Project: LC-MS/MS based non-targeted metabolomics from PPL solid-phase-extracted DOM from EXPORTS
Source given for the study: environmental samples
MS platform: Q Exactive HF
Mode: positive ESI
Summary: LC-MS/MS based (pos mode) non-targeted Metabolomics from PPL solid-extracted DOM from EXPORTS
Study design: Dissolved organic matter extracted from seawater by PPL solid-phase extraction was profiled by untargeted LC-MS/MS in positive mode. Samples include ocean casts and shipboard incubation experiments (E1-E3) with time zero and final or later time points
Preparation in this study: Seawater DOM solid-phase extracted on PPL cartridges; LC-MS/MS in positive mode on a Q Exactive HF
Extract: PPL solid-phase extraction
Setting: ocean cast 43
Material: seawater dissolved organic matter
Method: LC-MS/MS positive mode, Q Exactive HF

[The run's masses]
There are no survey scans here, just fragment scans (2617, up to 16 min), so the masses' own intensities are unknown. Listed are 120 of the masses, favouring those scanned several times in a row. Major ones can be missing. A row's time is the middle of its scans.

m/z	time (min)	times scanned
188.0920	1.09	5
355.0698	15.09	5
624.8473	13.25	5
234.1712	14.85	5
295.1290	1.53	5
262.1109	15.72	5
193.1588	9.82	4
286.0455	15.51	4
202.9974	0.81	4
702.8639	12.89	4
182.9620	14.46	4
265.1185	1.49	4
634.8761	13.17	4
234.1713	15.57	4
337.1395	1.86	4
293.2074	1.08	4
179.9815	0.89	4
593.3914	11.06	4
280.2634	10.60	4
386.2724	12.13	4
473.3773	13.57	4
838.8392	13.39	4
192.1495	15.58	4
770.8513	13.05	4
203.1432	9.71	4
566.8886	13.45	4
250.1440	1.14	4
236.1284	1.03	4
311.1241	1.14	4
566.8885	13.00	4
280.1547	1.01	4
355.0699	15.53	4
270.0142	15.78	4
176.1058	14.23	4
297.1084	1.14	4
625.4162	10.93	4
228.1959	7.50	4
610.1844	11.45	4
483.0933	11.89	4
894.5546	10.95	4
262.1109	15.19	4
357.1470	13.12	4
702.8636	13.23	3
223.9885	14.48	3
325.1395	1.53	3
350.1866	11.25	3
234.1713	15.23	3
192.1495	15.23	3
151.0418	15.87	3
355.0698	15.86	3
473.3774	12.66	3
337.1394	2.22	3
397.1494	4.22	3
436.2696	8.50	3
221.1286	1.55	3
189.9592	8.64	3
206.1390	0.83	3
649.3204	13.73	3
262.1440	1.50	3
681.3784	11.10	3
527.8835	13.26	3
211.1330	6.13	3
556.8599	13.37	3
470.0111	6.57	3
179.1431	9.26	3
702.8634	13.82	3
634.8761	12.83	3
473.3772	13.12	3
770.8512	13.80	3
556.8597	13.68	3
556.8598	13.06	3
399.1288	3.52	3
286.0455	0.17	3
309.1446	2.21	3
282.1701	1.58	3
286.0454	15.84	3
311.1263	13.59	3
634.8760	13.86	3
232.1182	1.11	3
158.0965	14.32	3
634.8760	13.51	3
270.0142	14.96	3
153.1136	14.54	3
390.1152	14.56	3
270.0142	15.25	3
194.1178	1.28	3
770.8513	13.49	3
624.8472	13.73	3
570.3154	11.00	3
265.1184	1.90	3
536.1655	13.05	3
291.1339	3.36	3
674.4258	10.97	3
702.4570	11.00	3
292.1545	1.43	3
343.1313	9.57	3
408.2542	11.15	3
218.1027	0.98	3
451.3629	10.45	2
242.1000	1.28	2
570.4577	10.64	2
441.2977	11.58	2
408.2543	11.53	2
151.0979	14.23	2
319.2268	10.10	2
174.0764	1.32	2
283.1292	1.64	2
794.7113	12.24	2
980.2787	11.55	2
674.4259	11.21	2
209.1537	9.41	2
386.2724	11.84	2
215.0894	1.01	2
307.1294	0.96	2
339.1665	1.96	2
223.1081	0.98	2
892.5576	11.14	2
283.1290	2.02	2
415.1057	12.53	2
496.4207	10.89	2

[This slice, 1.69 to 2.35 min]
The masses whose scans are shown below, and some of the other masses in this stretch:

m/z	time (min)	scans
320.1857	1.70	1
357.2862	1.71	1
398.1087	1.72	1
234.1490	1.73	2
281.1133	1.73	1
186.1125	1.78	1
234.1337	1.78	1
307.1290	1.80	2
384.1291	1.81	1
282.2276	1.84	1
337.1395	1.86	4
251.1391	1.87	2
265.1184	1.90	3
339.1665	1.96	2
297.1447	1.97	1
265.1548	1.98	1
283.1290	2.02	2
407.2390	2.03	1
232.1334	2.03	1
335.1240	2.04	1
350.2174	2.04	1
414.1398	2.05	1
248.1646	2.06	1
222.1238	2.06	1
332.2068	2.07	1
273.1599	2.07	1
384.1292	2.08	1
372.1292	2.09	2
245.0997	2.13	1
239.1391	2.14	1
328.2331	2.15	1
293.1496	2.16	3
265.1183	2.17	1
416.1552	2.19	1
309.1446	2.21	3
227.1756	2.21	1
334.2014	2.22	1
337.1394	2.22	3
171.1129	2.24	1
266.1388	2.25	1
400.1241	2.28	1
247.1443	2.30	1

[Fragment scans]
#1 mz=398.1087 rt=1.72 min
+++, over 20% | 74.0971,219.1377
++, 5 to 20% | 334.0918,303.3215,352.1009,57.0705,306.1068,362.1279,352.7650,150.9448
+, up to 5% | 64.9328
Candidate ion formulas, none certain: C21H21ClN3OS+, score 0.77; C14H22N3NaO7P+, score 0.13. Top candidate: [M+H]+ of C21H20ClN3OS. If C21H21ClN3OS+: fragment formulas: 306.1068 C18H16N3S+, 74.0971 C4H12N+, 57.0705 C4H9+. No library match.

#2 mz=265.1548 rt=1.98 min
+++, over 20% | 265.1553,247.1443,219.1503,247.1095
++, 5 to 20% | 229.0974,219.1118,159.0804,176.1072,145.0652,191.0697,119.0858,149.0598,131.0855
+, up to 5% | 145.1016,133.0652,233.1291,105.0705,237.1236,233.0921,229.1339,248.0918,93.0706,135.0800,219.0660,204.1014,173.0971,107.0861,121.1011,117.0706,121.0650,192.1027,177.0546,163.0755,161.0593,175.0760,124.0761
Ion formula C14H21N2O3+; adduct and structure open.
Assigned peaks: 93.0706: C7H9+ (loss of C7H12N2O3) | 105.0705: C8H9+ (loss of C6H12N2O3) | 107.0861: C8H11+ (loss of C6H10N2O3) | 119.0858: C9H11+ (loss of C5H10N2O3) | 121.1011: C9H13+ (loss of C5H8N2O3) | 131.0855: C10H11+ (loss of C4H10N2O3) | 133.0652: C9H9O+ (loss of C5H12N2O2) | 135.0800: C9H11O+ (loss of C5H10N2O2) | 145.0652: C10H9O+ (loss of C4H12N2O2) | 145.1016: C11H13+ (loss of C3H8N2O3) | 149.0598: C9H9O2+ (loss of C5H12N2O) | 159.0804: C11H11O+ (loss of C3H10N2O2) | 173.0971: C12H13O+ (loss of C2H8N2O2) | 176.1072: C11H14NO+ (loss of C3H7NO2) | 219.1503: C13H19N2O+ (loss of CH2O2) | 229.1339: C14H17N2O+ (loss of 2 H2O) | 233.1291: C13H17N2O2+ (loss of CH4O) | 237.1236: C12H17N2O3+ (loss of C2H4) | 247.1443: C14H19N2O2+ (loss of H2O) | 265.1553: C14H21N2O3+ (precursor)

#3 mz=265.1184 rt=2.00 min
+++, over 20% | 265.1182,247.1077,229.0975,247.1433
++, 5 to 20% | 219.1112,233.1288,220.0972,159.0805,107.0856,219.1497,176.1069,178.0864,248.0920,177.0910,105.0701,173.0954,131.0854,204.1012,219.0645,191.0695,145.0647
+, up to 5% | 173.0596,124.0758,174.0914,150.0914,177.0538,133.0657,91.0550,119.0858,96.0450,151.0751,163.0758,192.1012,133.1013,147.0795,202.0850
Ion formula C13H17N2O4+; adduct and structure open.
Assigned peaks: 91.0550: C7H7+ (loss of C6H10N2O4) | 96.0450: C5H6NO+ (loss of C8H11NO3) | 105.0701: C8H9+ (loss of C5H8N2O4) | 107.0856: C8H11+ (loss of C5H6N2O4) | 119.0858: C9H11+ (loss of C4H6N2O4) | 124.0758: C7H10NO+ (loss of C6H7NO3) | 131.0854: C10H11+ (loss of C3H6N2O4) | 133.0657: C9H9O+ (loss of C4H8N2O3) | 133.1013: C10H13+ (loss of C3H4N2O4) | 145.0647: C10H9O+ (loss of C3H8N2O3) | 150.0914: C9H12NO+ (loss of C4H5NO3) | 151.0751: C9H11O2+ (loss of C4H6N2O2) | 159.0805: C11H11O+ (loss of C2H6N2O3) | 163.0758: C10H11O2+ (loss of C3H6N2O2) | 173.0596: C11H9O2+ (loss of C2H8N2O2) | 174.0914: C11H12NO+ (loss of C2H5NO3) | 176.1069: C11H14NO+ (loss of C2H3NO3) | 177.0910: C11H13O2+ (loss of C2H4N2O2) | 178.0864: C10H12NO2+ (loss of C3H5NO2) | 220.0972: C12H14NO3+ (loss of CH3NO) | 229.0975: C13H13N2O2+ (loss of 2 H2O) | 247.1077: C13H15N2O3+ (loss of H2O) | 248.0920: C13H14NO4+ (loss of NH3) | 265.1182: C13H17N2O4+ (precursor)

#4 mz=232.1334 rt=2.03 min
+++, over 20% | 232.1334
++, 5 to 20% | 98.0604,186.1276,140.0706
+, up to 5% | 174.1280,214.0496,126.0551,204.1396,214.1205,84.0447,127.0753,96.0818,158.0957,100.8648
Ion formula C14H18NO2+; adduct and structure open.
Assigned peaks: 84.0447: C4H6NO+ (loss of C10H12O) | 96.0818: C6H10N+ (loss of C8H8O2) | 98.0604: C5H8NO+ (loss of C9H10O) | 126.0551: C6H8NO2+ (loss of C8H10) | 127.0753: C7H11O2+ (loss of C7H7N) | 140.0706: C7H10NO2+ (loss of C7H8) | 174.1280: C12H16N+ (loss of C2H2O2) | 186.1276: C13H16N+ (loss of CH2O2) | 204.1396: C13H18NO+ (loss of CO) | 232.1334: C14H18NO2+ (precursor)

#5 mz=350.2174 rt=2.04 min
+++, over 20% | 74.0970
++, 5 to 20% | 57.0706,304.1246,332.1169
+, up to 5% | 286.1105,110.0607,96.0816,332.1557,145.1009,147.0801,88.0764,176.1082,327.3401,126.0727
Low-mass fragments fit 74.0970 C4H12N+. Candidate ion formulas, none certain: C16H32NO7+, score 0.54. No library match.

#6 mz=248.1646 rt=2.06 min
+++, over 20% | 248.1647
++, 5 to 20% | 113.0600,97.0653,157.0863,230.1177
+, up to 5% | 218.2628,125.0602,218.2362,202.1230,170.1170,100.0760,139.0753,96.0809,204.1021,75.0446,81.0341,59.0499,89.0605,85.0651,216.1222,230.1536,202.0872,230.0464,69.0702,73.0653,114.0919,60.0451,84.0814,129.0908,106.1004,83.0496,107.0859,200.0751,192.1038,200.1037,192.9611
Ion formula C15H22NO2+; adduct and structure open.
Assigned peaks: 59.0499: C3H7O+ (loss of C12H15NO) | 60.0451: C2H6NO+ (loss of C13H16O) | 69.0702: C5H9+ (loss of C10H13NO2) | 73.0653: C4H9O+ (loss of C11H13NO) | 75.0446: C3H7O2+ (loss of C12H15N) | 81.0341: C5H5O+ (loss of C10H17NO) | 83.0496: C5H7O+ (loss of C10H15NO) | 84.0814: C5H10N+ (loss of C10H12O2) | 85.0651: C5H9O+ (loss of C10H13NO) | 96.0809: C6H10N+ (loss of C9H12O2) | 97.0653: C6H9O+ (loss of C9H13NO) | 100.0760: C5H10NO+ (loss of C10H12O) | 107.0859: C8H11+ (loss of C7H11NO2) | 113.0600: C6H9O2+ (loss of C9H13N) | 114.0919: C6H12NO+ (loss of C9H10O) | 125.0602: C7H9O2+ (loss of C8H13N) | 129.0908: C7H13O2+ (loss of C8H9N) | 139.0753: C8H11O2+ (loss of C7H11N) | 202.1230: C13H16NO+ (loss of C2H6O) | 204.1021: C12H14NO2+ (loss of C3H8) | 248.1647: C15H22NO2+ (precursor)

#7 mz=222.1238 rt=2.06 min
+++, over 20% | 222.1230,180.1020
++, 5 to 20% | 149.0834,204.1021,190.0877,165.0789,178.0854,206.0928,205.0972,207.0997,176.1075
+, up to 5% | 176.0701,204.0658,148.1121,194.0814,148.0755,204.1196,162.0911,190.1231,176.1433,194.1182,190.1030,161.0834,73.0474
C11H16N3O2+; most likely C11H15N3O2 as [M+H]+. No structure assigned.
Assigned peaks: 148.0755: C9H10NO+ (loss of C2H6N2O) | 148.1121: C10H14N+ (loss of CH2N2O2) | 149.0834: C9H11NO+• | 162.0911: C10H12NO+ (loss of CH4N2O) | 165.0789: C9H11NO2+• | 180.1020: C10H14NO2+ (loss of CH2N2) | 205.0972: C11H13N2O2+ (loss of NH3) | 206.0928: C10H12N3O2+ (loss of CH4) | 222.1230: C11H16N3O2+ (precursor)
Candidates for C11H15N3O2 [M+H]+, with the chance of each: 7,8-dimethoxy-4,5-dihydro-1H-1,3-benzodiazepin-2-amine, COc1cc2c(cc1OC)NC(N)=NCC2: 0.43 | 5-(3,4-dimethoxyphenyl)-4,5-dihydro-1H-imidazol-2-amine, COc1ccc(C2CN=C(N)N2)cc1OC: 0.12 | 6,7-dimethoxy-N-methyl-3,4-dihydro-1H-quinazolin-2-imine, CN=C1NCc2cc(OC)c(OC)cc2N1: 0.03 | something else: 0.42

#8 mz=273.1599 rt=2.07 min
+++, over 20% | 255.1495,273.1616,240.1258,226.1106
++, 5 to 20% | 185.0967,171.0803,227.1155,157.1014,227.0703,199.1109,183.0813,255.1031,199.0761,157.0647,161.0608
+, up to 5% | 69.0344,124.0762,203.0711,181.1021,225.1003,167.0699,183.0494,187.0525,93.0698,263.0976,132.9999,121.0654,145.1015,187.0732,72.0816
Ion formula C16H21N2O2+; adduct and structure open.
Assigned peaks: 69.0344: C4H5O+ | 124.0762: C7H10NO+ (loss of C9H11NO) | 157.0647: C11H9O+ (loss of C5H12N2O) | 157.1014: C12H13+ (loss of C4H8N2O2) | 161.0608: C10H9O2+ (loss of C6H12N2) | 171.0803: C12H11O+ (loss of C4H10N2O) | 181.1021: C14H13+ (loss of C2H8N2O2) | 183.0813: C13H11O+ (loss of C3H10N2O) | 185.0967: C13H13O+ (loss of C3H8N2O) | 199.0761: C13H11O2+ (loss of C3H10N2) | 226.1106: C14H14N2O+• | 240.1258: C15H16N2O+• | 255.1495: C16H19N2O+ (loss of H2O) | 273.1616: C16H21N2O2+ (precursor)

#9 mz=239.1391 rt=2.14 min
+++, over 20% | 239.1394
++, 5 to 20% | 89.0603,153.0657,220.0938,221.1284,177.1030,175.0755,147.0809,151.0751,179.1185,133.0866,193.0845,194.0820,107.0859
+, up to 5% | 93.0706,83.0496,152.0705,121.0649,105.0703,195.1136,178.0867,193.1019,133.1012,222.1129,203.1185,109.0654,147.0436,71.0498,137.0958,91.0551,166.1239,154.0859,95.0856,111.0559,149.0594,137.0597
Ion formula C12H19N2O3+; adduct and structure open.
Assigned peaks: 71.0498: C4H7O+ (loss of C8H12N2O2) | 83.0496: C5H7O+ (loss of C7H12N2O2) | 91.0551: C7H7+ (loss of C5H12N2O3) | 93.0706: C7H9+ (loss of C5H10N2O3) | 95.0856: C7H11+ (loss of C5H8N2O3) | 105.0703: C8H9+ (loss of C4H10N2O3) | 107.0859: C8H11+ (loss of C4H8N2O3) | 109.0654: C7H9O+ (loss of C5H10N2O2) | 111.0559: C5H7N2O+ (loss of C7H12O2) | 121.0649: C8H9O+ (loss of C4H10N2O2) | 133.1012: C10H13+ (loss of C2H6N2O3) | 137.0597: C8H9O2+ (loss of C4H10N2O) | 137.0958: C9H13O+ (loss of C3H6N2O2) | 147.0436: C9H7O2+ | 147.0809: C10H11O+ (loss of C2H8N2O2) | 149.0594: C9H9O2+ (loss of C3H10N2O) | 151.0751: C9H11O2+ (loss of C3H8N2O) | 152.0705: C8H10NO2+ (loss of C4H9NO) | 153.0657: C7H9N2O2+ (loss of C5H10O) | 154.0859: C8H12NO2+ (loss of C4H7NO) | 166.1239: C10H16NO+ (loss of C2H3NO2) | 175.0755: C11H11O2+ | 177.1030: C10H13N2O+ (loss of C2H6O2) | 178.0867: C10H12NO2+ (loss of C2H7NO) | 179.1185: C10H15N2O+ (loss of C2H4O2) | 194.0820: C10H12NO3+ (loss of C2H7N) | 195.1136: C10H15N2O2+ (loss of C2H4O) | 203.1185: C12H15N2O+ (loss of 2 H2O) | 221.1284: C12H17N2O2+ (loss of H2O) | 222.1129: C12H16NO3+ (loss of NH3) | 239.1394: C12H19N2O3+ (precursor)

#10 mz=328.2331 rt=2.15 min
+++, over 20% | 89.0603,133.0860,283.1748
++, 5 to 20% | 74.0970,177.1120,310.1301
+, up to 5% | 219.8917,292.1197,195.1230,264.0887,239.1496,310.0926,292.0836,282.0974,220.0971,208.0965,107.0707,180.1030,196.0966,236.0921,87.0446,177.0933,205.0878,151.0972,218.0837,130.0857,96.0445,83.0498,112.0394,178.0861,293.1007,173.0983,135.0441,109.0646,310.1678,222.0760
C14H34NO7+; most likely C14H30O7 as [M+NH4]+. No structure assigned. Likely class: Organooxygen compounds.
Assigned peaks: 89.0603: C4H9O2+ | 133.0860: C6H13O3+ | 177.1120: C8H17O4+
Candidates for C14H30O7 [M+NH4]+, with the chance of each: CCOCCOCCOCCOCCOCCOCCO: 0.48 | CCC(O)COCCOCCOCCOCCOCCO: 0.03 | something else: 0.49

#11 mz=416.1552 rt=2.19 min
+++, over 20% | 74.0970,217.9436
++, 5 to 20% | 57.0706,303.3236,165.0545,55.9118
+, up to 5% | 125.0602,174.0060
Best ion formula, uncertain: C18H26NO10+. Another ion of the same compound would help confirm this.
Assigned peaks: 57.0706: C4H9+ | 74.0970: C4H12N+ | 125.0602: C7H9O2+ | 165.0545: C9H9O3+

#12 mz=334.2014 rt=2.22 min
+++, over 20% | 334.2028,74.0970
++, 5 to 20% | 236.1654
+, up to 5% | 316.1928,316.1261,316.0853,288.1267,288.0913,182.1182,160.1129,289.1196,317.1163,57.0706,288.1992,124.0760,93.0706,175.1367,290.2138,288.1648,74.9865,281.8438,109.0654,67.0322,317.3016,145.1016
Ion formula C19H28NO4+; adduct and structure open.
Assigned peaks: 57.0706: C4H9+ | 74.0970: C4H12N+ | 93.0706: C7H9+ | 109.0654: C7H9O+ | 124.0760: C7H10NO+ | 145.1016: C11H13+ (loss of C8H15NO4) | 160.1129: C11H14N+ (loss of C8H14O4) | 182.1182: C10H16NO2+ (loss of C9H12O2) | 236.1654: C14H22NO2+ (loss of C5H6O2) | 334.2028: C19H28NO4+ (precursor)
Candidates for C19H27NO4 [M+H]+, with the chance of each: Drotebanol, COc1ccc2c(c1OC)C13CCN(C)C(C2)C1(O)CCC(O)C3: 0.12 | C=C1C(=O)OC2C1CCC(C(=O)N(CC)CC)=CCCC1(C)OC21: 0.03 | something else: 0.85

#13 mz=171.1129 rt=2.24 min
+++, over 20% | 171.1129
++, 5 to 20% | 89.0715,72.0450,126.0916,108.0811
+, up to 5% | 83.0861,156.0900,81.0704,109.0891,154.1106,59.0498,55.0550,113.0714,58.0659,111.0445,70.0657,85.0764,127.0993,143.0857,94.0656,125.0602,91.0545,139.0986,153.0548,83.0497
Ion formula C8H15N2O2+; adduct and structure open.
Assigned peaks: 55.0550: C4H7+ (loss of C4H8N2O2) | 58.0659: C3H8N+ (loss of C5H7NO2) | 59.0498: C3H7O+ (loss of C5H8N2O) | 70.0657: C4H8N+ (loss of C4H7NO2) | 72.0450: C3H6NO+ (loss of C5H9NO) | 81.0704: C6H9+ (loss of C2H6N2O2) | 83.0861: C6H11+ (loss of C2H4N2O2) | 85.0764: C4H9N2+ (loss of C4H6O2) | 89.0715: C3H9N2O+ (loss of C5H6O) | 91.0545: C7H7+ | 94.0656: C6H8N+ (loss of C2H7NO2) | 108.0811: C7H10N+ (loss of CH5NO2) | 111.0445: C6H7O2+ (loss of C2H8N2) | 113.0714: C5H9N2O+ (loss of C3H6O) | 125.0602: C7H9O2+ (loss of CH6N2) | 126.0916: C7H12NO+ (loss of CH3NO) | 171.1129: C8H15N2O2+ (precursor)

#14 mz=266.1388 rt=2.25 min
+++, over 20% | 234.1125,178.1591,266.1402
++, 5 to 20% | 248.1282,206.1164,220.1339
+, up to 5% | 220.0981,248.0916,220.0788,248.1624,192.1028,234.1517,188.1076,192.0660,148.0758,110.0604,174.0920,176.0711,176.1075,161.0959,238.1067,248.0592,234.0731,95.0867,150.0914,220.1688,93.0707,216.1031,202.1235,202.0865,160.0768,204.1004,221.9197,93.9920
Ion formula C14H20NO4+; adduct and structure open.
Assigned peaks: 178.1591: C12H20N+ (loss of C2O4) | 220.0981: C12H14NO3+ (loss of C2H6O) | 220.1339: C13H18NO2+ (loss of CH2O2) | 234.1125: C13H16NO3+ (loss of CH4O) | 248.1282: C14H18NO3+ (loss of H2O) | 266.1402: C14H20NO4+ (precursor)

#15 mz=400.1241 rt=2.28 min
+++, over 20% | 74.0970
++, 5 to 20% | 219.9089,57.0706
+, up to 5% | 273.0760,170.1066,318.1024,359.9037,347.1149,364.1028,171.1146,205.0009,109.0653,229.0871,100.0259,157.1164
Candidate ion formulas, none certain: C17H22NO10+, score 0.72. If C17H22NO10+: peaks explained: 273.0760 C15H13O5+, 57.0706 C4H9+. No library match.

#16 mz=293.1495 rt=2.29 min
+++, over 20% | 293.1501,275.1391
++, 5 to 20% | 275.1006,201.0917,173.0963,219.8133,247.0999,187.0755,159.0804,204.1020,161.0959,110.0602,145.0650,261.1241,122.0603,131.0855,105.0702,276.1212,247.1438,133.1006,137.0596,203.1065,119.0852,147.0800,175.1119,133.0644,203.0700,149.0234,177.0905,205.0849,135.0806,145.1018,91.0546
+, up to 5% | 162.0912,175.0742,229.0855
C15H21N2O4+; most likely C15H20N2O4 as [M+H]+. No structure assigned.
Assigned peaks: 91.0546: C7H7+ | 105.0702: C8H9+ (loss of C7H12N2O4) | 110.0602: C6H8NO+ (loss of C9H13NO3) | 119.0852: C9H11+ (loss of C6H10N2O4) | 122.0603: C7H8NO+ (loss of C8H13NO3) | 131.0855: C10H11+ (loss of C5H10N2O4) | 133.0644: C9H9O+ (loss of C6H12N2O3) | 133.1006: C10H13+ (loss of C5H8N2O4) | 135.0806: C9H11O+ (loss of C6H10N2O3) | 137.0596: C8H9O2+ (loss of C7H12N2O2) | 145.0650: C10H9O+ (loss of C5H12N2O3) | 145.1018: C11H13+ (loss of C4H8N2O4) | 147.0800: C10H11O+ (loss of C5H10N2O3) | 149.0234: C8H5O3+ (loss of C7H16N2O) | 159.0804: C11H11O+ (loss of C4H10N2O3) | 161.0959: C11H13O+ (loss of C4H8N2O3) | 162.0912: C10H12NO+ (loss of C5H9NO3) | 173.0963: C12H13O+ (loss of C3H8N2O3) | 175.1119: C12H15O+ (loss of C3H6N2O3) | 187.0755: C12H11O2+ (loss of C3H10N2O2) | 201.0917: C13H13O2+ (loss of C2H8N2O2) | 203.0700: C12H11O3+ (loss of C3H10N2O) | 203.1065: C13H15O2+ (loss of C2H6N2O2) | 204.1020: C12H14NO2+ (loss of C3H7NO2) | 261.1241: C14H17N2O3+ (loss of CH4O) | 275.1391: C15H19N2O3+ (loss of H2O) | 293.1501: C15H21N2O4+ (precursor)
Candidates for C15H20N2O4 [M+H]+, with the chance of each: Epiderstatin, CC1CC(C)C(O)=NC1=CC(=O)CC1CC(=O)N=C(O)C1: 0.15 | something else: 0.85

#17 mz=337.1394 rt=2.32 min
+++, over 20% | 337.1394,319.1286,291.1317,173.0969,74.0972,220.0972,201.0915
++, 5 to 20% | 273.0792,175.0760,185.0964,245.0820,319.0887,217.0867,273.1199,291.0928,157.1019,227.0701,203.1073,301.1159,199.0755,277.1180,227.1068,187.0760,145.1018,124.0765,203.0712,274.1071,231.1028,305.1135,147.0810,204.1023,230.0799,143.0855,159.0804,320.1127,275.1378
Best ion formula, uncertain: C16H21N2O6+. A better scan would help confirm this.
Assigned peaks: 74.0972: C4H12N+ | 124.0765: C7H10NO+ | 143.0855: C11H11+ (loss of C5H10N2O6) | 145.1018: C11H13+ (loss of C5H8N2O6) | 147.0810: C10H11O+ (loss of C6H10N2O5) | 157.1019: C12H13+ (loss of C4H8N2O6) | 159.0804: C11H11O+ (loss of C5H10N2O5) | 173.0969: C12H13O+ (loss of C4H8N2O5) | 175.0760: C11H11O2+ (loss of C5H10N2O4) | 185.0964: C13H13O+ (loss of C3H8N2O5) | 187.0760: C12H11O2+ (loss of C4H10N2O4) | 199.0755: C13H11O2+ (loss of C3H10N2O4) | 201.0915: C13H13O2+ (loss of C3H8N2O4) | 203.0712: C12H11O3+ (loss of C4H10N2O3) | 203.1073: C13H15O2+ (loss of C3H6N2O4) | 204.1023: C12H14NO2+ (loss of C4H7NO4) | 217.0867: C13H13O3+ (loss of C3H8N2O3) | 220.0972: C12H14NO3+ (loss of C4H7NO3) | 227.0701: C14H11O3+ | 227.1068: C15H15O2+ (loss of CH6N2O4) | 230.0799: C10H14O6+• | 231.1028: C14H15O3+ (loss of C2H6N2O3) | 245.0820: C14H13O4+ (loss of C2H8N2O2) | 305.1135: C15H17N2O5+ (loss of CH4O) | 337.1394: C16H21N2O6+ (precursor)

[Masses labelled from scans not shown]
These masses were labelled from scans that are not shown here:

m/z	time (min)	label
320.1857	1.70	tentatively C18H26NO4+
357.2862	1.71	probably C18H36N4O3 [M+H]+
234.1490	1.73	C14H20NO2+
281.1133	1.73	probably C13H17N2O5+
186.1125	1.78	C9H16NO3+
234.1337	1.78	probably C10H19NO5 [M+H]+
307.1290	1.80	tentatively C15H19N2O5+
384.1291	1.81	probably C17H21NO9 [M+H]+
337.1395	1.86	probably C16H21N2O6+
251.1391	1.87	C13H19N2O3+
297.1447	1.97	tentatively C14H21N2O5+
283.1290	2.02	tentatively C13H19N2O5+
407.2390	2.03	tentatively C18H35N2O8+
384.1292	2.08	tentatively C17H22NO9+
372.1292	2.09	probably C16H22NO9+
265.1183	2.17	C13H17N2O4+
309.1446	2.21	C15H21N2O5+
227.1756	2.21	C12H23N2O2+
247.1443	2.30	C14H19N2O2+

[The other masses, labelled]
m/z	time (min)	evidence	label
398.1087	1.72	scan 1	unassigned
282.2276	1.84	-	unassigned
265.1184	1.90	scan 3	C13H17N2O4+
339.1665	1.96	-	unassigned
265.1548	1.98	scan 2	C14H21N2O3+
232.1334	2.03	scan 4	C14H18NO2+
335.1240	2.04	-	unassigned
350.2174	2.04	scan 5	unassigned
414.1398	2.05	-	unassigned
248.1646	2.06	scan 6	C15H22NO2+
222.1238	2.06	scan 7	probably C11H15N3O2 [M+H]+
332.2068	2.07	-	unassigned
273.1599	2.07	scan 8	C16H21N2O2+
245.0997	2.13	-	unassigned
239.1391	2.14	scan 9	C12H19N2O3+
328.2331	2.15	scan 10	probably C14H30O7 [M+NH4]+, in a PEG-type series, so probably a contaminant
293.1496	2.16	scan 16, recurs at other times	probably C15H20N2O4 [M+H]+ (perhaps background, or a peak's tail)
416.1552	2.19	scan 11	tentatively C18H26NO10+
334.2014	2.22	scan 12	C19H28NO4+
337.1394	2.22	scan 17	tentatively C16H21N2O6+
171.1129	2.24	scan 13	C8H15N2O2+
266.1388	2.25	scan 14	C14H20NO4+
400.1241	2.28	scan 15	unassigned